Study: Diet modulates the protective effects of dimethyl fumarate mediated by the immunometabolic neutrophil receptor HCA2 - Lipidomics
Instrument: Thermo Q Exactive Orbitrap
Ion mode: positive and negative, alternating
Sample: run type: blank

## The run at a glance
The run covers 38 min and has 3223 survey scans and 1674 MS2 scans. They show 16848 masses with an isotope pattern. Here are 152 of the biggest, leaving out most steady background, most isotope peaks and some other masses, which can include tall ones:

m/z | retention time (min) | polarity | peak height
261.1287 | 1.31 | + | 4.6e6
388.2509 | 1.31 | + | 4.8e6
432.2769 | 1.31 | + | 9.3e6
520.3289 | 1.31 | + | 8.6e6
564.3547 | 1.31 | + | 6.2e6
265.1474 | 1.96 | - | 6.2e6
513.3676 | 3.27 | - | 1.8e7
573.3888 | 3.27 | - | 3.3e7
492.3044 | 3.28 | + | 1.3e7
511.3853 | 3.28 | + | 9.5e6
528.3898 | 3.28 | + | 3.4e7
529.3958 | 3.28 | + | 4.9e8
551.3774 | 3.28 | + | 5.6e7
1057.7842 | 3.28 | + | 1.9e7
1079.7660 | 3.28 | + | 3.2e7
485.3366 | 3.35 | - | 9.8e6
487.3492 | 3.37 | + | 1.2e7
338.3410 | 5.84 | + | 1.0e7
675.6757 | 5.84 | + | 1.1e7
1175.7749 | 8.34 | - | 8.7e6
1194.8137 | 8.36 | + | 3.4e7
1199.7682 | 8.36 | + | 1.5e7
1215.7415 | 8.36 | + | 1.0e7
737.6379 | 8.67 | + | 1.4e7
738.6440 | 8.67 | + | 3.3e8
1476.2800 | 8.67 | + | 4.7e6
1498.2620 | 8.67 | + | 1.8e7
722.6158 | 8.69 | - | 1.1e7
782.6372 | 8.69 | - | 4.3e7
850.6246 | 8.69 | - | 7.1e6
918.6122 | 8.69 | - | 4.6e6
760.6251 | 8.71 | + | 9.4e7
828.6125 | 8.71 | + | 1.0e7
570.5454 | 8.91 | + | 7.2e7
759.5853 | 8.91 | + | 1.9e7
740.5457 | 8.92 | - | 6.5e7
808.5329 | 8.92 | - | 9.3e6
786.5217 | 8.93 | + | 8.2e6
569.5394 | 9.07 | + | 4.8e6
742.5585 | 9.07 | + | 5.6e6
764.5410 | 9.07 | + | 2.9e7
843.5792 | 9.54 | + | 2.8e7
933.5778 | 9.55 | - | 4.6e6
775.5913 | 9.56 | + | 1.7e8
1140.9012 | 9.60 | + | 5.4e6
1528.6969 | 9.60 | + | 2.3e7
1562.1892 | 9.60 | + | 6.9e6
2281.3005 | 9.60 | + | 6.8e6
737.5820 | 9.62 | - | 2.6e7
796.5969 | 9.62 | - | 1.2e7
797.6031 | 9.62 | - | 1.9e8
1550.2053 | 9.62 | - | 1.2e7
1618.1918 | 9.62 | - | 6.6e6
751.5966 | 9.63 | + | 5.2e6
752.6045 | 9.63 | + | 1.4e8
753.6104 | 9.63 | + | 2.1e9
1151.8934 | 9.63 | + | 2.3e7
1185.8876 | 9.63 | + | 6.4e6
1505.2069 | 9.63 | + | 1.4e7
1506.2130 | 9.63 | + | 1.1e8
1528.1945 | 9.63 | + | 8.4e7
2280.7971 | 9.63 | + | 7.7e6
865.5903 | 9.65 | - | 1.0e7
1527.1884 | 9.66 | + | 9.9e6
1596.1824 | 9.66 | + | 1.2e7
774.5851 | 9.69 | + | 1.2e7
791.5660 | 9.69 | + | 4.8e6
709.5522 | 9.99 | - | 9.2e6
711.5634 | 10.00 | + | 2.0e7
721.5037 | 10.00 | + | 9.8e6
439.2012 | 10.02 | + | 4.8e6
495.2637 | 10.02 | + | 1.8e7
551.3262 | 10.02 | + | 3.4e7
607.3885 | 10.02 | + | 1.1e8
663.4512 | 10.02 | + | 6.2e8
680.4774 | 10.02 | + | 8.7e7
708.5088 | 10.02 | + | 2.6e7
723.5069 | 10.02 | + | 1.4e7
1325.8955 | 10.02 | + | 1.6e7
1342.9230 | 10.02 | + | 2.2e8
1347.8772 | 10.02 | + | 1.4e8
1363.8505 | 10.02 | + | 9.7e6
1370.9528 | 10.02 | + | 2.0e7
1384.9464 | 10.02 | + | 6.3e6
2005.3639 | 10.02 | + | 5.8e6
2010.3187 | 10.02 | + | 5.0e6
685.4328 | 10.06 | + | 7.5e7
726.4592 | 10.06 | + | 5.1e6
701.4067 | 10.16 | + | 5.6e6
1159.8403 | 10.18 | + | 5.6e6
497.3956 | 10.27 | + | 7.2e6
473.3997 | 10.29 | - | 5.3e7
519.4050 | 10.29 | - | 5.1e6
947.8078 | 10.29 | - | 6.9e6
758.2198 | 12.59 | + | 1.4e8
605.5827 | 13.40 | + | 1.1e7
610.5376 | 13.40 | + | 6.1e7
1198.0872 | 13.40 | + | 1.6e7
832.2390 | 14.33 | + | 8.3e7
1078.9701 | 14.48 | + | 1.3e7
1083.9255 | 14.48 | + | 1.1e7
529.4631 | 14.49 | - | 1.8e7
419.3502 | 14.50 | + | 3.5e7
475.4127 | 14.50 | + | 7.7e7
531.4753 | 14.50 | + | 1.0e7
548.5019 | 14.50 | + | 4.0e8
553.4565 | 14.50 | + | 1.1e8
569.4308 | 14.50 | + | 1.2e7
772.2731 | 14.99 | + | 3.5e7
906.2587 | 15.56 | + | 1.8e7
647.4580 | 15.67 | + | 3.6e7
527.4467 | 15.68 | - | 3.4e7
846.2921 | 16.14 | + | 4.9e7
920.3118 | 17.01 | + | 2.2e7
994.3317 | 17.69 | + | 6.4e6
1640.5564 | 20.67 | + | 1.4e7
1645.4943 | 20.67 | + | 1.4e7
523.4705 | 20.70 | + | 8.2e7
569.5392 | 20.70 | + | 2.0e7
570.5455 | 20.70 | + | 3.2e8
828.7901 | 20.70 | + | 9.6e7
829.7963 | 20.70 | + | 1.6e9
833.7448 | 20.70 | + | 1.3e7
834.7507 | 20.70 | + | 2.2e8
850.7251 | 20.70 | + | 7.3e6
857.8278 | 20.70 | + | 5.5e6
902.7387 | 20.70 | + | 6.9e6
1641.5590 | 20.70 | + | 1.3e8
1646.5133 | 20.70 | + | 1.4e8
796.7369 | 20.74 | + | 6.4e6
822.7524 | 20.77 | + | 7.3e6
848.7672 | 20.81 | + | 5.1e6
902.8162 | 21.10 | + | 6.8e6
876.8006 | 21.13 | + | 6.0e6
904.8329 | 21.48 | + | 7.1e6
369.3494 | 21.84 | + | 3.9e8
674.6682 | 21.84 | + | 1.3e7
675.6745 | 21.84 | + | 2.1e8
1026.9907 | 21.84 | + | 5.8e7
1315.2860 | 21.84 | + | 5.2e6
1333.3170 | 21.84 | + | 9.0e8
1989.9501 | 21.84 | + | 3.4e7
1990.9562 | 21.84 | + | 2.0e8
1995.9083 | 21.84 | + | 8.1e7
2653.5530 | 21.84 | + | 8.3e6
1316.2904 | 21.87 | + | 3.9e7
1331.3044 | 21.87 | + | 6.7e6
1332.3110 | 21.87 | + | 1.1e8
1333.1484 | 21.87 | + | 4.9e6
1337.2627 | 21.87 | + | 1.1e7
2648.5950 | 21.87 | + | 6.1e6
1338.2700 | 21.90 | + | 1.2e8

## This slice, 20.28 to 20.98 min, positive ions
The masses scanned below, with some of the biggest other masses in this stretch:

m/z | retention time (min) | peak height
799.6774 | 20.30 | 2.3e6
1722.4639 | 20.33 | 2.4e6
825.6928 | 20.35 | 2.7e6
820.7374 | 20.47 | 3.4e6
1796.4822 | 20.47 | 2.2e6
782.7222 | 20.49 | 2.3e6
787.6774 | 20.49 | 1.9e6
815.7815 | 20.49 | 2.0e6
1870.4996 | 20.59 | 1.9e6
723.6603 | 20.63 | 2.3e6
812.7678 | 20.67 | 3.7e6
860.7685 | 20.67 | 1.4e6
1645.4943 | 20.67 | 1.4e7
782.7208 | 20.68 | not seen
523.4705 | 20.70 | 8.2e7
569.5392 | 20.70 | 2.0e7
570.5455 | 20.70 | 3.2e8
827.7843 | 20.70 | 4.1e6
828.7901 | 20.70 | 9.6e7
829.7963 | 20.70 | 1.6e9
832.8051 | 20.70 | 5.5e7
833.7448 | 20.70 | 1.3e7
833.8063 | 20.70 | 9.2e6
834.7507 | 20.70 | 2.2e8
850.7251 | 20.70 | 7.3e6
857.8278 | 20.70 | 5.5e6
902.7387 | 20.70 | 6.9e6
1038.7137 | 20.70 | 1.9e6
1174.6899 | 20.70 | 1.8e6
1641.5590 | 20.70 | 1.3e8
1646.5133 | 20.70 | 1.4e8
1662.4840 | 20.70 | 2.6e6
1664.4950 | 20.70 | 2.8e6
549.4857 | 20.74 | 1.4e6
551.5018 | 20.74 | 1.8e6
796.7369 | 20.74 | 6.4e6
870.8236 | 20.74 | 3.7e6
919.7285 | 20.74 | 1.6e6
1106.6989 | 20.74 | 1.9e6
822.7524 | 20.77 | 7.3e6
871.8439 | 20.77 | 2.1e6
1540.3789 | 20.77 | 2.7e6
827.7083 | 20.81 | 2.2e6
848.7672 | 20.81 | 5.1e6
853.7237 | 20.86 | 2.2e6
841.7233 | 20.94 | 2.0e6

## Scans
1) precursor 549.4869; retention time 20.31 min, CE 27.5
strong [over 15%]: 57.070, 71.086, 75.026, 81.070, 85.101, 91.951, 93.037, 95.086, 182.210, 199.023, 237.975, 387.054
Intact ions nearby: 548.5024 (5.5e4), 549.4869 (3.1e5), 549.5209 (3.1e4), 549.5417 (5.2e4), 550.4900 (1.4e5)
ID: The ion is C35H65O4+. This scan alone may not settle the call.

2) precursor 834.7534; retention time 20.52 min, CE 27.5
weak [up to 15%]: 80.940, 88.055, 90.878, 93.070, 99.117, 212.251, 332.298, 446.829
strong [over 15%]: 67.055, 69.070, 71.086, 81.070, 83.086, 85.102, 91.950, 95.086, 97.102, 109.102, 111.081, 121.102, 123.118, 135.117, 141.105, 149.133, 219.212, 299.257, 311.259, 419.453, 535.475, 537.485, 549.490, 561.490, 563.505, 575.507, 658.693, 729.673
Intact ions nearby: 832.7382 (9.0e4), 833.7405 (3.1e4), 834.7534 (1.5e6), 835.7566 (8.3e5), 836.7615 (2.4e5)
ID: [M+NH4]+ of TG 49:2, C52H96O6 (rule-based lipid annotation).
Peaks:
- 729.673: C48H89O4+
- 658.693: C45H88NO+
- 575.507: C37H67O4+
- 563.505: C36H67O4+
- 561.490: C36H65O4+
- 549.490: C35H65O4+
- 537.485: C34H65O4+
- 535.475: C34H63O4+
- 332.298: C22H38NO+
- 311.259: C19H35O3+
- 299.257: C18H35O3+
- 219.212: C16H27+
- 149.133: C11H17+
- 135.117: C10H15+
- 123.118: C9H15+
- 121.102: C9H13+
- 111.081: C7H11O+
- 109.102: C8H13+
- 99.117: C7H15+
- 97.102: C7H13+
- 95.086: C7H11+
- 93.070: C7H9+
- 85.102: C6H13+
- 83.086: C6H11+
- 81.070: C6H9+
- 71.086: C5H11+
- 69.070: C5H9+
- 67.055: C5H7+

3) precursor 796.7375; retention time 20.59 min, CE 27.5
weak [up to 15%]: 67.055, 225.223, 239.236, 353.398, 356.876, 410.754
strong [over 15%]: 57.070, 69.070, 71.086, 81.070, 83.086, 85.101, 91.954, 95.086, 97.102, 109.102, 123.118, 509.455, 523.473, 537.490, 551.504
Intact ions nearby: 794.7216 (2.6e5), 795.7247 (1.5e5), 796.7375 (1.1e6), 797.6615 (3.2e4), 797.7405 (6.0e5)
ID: [M+NH4]+ of TG 46:0, C49H94O6 (rule-based lipid annotation).
Peaks:
- 551.504: C35H67O4+
- 537.490: C34H65O4+
- 523.473: C33H63O4+
- 509.455: C32H61O4+
- 239.236: C16H31O+
- 225.223: C15H29O+
- 123.118: C9H15+
- 109.102: C8H13+
- 97.102: C7H13+
- 95.086: C7H11+
- 85.101: C6H13+
- 83.086: C6H11+
- 81.070: C6H9+
- 71.086: C5H11+
- 69.070: C5H9+
- 67.055: C5H7+
- 57.070: C4H9+

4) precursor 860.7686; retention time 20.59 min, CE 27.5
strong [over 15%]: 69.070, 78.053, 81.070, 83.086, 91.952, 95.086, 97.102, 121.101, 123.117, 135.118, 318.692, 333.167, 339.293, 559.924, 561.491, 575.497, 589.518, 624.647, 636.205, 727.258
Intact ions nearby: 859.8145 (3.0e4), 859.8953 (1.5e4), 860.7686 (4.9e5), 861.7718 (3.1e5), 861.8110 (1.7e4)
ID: The ion is C54H102NO6+. (p = 1.00). Likely class: Glycerolipids.
Peaks:
- 624.647: C44H82N+
- 589.518: C38H69O4+
- 561.491: C36H65O4+
- 135.118: C10H15+
- 123.117: C9H15+
- 121.101: C9H13+
- 97.102: C7H13+
- 95.086: C7H11+
- 83.086: C6H11+
- 81.070: C6H9+
- 69.070: C5H9+

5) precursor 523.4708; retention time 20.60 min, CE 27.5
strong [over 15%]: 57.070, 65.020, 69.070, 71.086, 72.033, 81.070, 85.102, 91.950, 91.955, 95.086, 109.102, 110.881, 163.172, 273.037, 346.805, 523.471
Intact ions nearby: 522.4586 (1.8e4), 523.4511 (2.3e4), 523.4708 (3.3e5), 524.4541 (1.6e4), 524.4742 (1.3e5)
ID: Likely formula C33H64O5 ([M+H-H2O]+, ion C33H63O4+). (p = 0.88). Likely class: Glycerolipids. This scan alone may not settle the call.
Peaks:
- 523.471: precursor
- 109.102: C8H13+
- 95.086: C7H11+
- 85.102: C6H13+
- 81.070: C6H9+
- 71.086: C5H11+
- 69.070: C5H9+
- 57.070: C4H9+

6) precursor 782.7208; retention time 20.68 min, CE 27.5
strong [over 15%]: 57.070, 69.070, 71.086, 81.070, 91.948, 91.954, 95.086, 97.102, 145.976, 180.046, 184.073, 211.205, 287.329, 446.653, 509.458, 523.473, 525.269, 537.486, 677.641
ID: The ion is best explained as C48H96NO6+.
Peaks:
- 537.486: C34H65O4+
- 523.473: C33H63O4+
- 509.458: C32H61O4+
- 211.205: C14H27O+
- 97.102: C7H13+
- 95.086: C7H11+
- 81.070: C6H9+
- 71.086: C5H11+
- 69.070: C5H9+
- 57.070: C4H9+

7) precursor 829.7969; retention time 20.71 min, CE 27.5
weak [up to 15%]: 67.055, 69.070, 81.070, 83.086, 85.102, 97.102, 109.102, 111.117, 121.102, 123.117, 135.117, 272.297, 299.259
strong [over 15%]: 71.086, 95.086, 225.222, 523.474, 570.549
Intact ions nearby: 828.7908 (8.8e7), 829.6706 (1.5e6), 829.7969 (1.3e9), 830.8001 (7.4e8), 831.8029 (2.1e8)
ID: No annotation.

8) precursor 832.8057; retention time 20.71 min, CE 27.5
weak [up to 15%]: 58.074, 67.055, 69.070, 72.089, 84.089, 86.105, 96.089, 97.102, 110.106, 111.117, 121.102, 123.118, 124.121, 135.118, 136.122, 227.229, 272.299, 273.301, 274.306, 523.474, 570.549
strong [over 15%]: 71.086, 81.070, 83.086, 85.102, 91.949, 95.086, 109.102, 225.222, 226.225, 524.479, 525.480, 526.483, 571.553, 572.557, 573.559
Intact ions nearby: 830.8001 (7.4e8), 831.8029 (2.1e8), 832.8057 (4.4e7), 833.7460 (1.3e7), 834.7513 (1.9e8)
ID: Unknown.

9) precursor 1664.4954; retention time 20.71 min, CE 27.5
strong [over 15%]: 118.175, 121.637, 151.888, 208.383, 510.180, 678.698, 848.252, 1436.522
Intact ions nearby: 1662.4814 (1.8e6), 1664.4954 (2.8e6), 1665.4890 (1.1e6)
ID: Ion formula probably C104H200NaO12+. Some main peaks are unassigned, so the spectrum may be mixed.

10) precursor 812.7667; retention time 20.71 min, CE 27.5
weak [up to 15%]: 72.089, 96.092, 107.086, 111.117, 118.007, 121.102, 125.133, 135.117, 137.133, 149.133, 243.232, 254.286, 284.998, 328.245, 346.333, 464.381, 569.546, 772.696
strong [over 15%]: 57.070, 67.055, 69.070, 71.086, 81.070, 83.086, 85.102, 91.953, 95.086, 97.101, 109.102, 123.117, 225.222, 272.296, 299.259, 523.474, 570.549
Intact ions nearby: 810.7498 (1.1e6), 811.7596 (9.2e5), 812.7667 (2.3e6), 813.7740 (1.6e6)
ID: No confident match or formula.

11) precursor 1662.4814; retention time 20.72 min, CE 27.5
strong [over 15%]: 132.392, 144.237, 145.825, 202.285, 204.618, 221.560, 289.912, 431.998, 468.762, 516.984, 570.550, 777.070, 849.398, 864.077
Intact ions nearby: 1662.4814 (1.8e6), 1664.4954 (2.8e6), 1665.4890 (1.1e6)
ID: The ion is C106H197O12+. This ion alone may not settle the call. Some main peaks are unassigned, so the spectrum may be mixed.

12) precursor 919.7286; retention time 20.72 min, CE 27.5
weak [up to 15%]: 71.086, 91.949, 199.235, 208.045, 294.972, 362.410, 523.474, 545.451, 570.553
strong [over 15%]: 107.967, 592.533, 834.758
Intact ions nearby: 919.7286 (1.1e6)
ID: Likely salt cluster ion: C2H16NO31P6Na8+. (p = 0.53)

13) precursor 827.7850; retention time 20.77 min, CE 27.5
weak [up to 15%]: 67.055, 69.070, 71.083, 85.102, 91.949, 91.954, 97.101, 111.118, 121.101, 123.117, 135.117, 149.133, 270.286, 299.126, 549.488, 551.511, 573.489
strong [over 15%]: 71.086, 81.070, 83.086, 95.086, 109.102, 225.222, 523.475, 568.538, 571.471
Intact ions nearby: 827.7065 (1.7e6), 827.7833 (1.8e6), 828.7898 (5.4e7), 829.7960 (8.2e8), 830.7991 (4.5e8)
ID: Not annotated.

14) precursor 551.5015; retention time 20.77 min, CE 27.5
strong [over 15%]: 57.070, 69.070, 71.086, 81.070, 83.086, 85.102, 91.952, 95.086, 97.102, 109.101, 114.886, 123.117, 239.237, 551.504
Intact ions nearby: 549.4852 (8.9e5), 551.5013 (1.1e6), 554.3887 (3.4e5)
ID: Ion formula probably C35H67O4+.
Peaks:
- 551.504: precursor
- 239.237: C16H31O+
- 123.117: C9H15+
- 109.101: C8H13+
- 97.102: C7H13+
- 95.086: C7H11+
- 85.102: C6H13+
- 83.086: C6H11+
- 81.070: C6H9+
- 71.086: C5H11+
- 69.070: C5H9+
- 57.070: C4H9+

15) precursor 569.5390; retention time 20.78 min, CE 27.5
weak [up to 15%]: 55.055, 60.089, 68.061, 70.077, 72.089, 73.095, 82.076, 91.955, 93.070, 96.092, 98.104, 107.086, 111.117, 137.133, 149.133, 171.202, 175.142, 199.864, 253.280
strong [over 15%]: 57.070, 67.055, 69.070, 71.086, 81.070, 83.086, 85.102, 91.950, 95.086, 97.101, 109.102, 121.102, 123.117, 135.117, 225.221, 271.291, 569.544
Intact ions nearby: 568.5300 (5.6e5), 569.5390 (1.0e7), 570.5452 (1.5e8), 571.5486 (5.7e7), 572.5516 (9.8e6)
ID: Not annotated.

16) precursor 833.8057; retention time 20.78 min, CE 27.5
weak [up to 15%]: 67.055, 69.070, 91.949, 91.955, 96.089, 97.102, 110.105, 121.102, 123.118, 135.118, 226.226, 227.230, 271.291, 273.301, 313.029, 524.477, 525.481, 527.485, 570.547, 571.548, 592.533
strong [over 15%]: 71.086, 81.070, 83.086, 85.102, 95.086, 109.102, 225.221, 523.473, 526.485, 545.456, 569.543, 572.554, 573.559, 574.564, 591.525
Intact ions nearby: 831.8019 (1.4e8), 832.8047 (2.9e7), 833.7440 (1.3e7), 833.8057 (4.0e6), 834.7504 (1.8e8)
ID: Unknown. The spectrum may be mixed.

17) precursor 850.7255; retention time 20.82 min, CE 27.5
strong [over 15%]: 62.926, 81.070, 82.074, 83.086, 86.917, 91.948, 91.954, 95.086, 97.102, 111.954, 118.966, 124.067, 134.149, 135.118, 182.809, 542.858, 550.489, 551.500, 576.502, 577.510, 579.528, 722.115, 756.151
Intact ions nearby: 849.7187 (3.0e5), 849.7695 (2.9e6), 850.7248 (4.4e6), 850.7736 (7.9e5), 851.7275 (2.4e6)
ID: No confident match or formula.

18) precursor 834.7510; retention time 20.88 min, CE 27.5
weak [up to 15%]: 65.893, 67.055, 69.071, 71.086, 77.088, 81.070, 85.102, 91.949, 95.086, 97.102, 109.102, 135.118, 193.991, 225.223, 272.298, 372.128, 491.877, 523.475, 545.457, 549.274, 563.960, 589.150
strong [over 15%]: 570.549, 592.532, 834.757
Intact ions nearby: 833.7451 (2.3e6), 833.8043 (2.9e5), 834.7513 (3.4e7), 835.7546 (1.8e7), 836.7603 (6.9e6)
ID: Ion formula probably C52H100NO6+. (p = 0.58).
Peaks:
- 834.757: precursor
- 592.532: C37H70NO4+
- 570.549: C35H72NO4+
- 523.475: C33H63O4+
- 272.298: C17H38NO+
- 225.223: C15H29O+
- 135.118: C10H15+
- 109.102: C8H13+
- 97.102: C7H13+
- 95.086: C7H11+
- 85.102: C6H13+
- 81.070: C6H9+
- 71.086: C5H11+
- 69.071: C5H9+
- 67.055: C5H7+

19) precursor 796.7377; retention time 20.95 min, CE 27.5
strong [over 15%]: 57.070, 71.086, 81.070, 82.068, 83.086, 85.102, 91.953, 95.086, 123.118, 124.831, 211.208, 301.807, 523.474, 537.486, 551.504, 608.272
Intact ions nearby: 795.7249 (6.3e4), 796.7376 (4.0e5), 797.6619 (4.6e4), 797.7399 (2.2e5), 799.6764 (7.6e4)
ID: The ion is C49H98NO6+. (p = 1.00). Likely class: Glycerolipids.
Peaks:
- 551.504: C35H67O4+
- 537.486: C34H65O4+
- 523.474: C33H63O4+
- 123.118: C9H15+
- 95.086: C7H11+
- 85.102: C6H13+
- 83.086: C6H11+
- 81.070: C6H9+
- 71.086: C5H11+
- 57.070: C4H9+

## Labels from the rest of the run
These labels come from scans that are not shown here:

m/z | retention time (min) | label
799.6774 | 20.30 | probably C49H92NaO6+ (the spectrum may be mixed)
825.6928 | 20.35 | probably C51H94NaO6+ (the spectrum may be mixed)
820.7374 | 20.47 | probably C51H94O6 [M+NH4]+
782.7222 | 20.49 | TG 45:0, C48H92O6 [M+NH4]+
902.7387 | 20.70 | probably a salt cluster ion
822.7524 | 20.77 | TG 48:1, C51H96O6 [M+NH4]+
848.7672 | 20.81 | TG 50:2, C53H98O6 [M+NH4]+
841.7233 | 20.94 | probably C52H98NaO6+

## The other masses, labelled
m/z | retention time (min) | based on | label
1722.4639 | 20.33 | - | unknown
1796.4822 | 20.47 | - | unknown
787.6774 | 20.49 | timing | probably [M+Na]+ of the molecule that gives 782.7222 (TG 45:0)
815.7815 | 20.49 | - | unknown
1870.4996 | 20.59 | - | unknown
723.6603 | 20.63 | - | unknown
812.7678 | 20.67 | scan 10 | unknown
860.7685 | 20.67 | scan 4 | C54H102NO6+
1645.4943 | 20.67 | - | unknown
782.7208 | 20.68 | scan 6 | C48H96NO6+ (not in the survey scan, so doubtful)
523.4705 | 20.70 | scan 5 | probably C33H64O5 [M+H-H2O]+
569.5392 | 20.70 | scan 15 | unknown
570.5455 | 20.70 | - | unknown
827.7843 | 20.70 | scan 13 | unknown
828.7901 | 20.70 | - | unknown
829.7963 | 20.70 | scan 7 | unknown
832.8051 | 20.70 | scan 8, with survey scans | probably an isotope peak of 829.7963
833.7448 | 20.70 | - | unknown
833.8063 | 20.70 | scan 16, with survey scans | probably an isotope peak of 829.7963
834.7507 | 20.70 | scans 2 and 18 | TG 49:2, C52H96O6 [M+NH4]+
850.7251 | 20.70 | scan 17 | unknown
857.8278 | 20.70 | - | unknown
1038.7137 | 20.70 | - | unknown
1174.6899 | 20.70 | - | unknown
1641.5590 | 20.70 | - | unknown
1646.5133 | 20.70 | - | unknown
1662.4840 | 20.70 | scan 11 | probably C106H197O12+ (the spectrum may be mixed)
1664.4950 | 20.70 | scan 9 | tentatively C104H200NaO12+ (the spectrum may be mixed)
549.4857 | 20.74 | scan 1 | probably C35H65O4+
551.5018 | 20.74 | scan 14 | tentatively C35H67O4+
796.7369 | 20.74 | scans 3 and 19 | TG 46:0, C49H94O6 [M+NH4]+
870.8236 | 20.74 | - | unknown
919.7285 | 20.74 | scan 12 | probably a salt cluster ion
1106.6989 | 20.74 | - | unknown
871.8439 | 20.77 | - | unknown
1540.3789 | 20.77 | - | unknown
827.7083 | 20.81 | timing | probably [M+Na]+ of the molecule that gives 822.7524 (TG 48:1)
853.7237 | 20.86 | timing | probably [M+Na]+ of the molecule that gives 848.7672 (TG 50:2)

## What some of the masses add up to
- At 20.49 min, 2 masses probably come from one molecule, TG 45:0 (C48H92O6): 782.7222 [M+NH4]+ and 787.6774 [M+Na]+.
- At 20.77 min, 2 masses probably come from one molecule, TG 48:1 (C51H96O6): 822.7524 [M+NH4]+ and 827.7083 [M+Na]+.
- At 20.81 min, 2 masses probably come from one molecule, TG 50:2 (C53H98O6): 848.7672 [M+NH4]+ and 853.7237 [M+Na]+.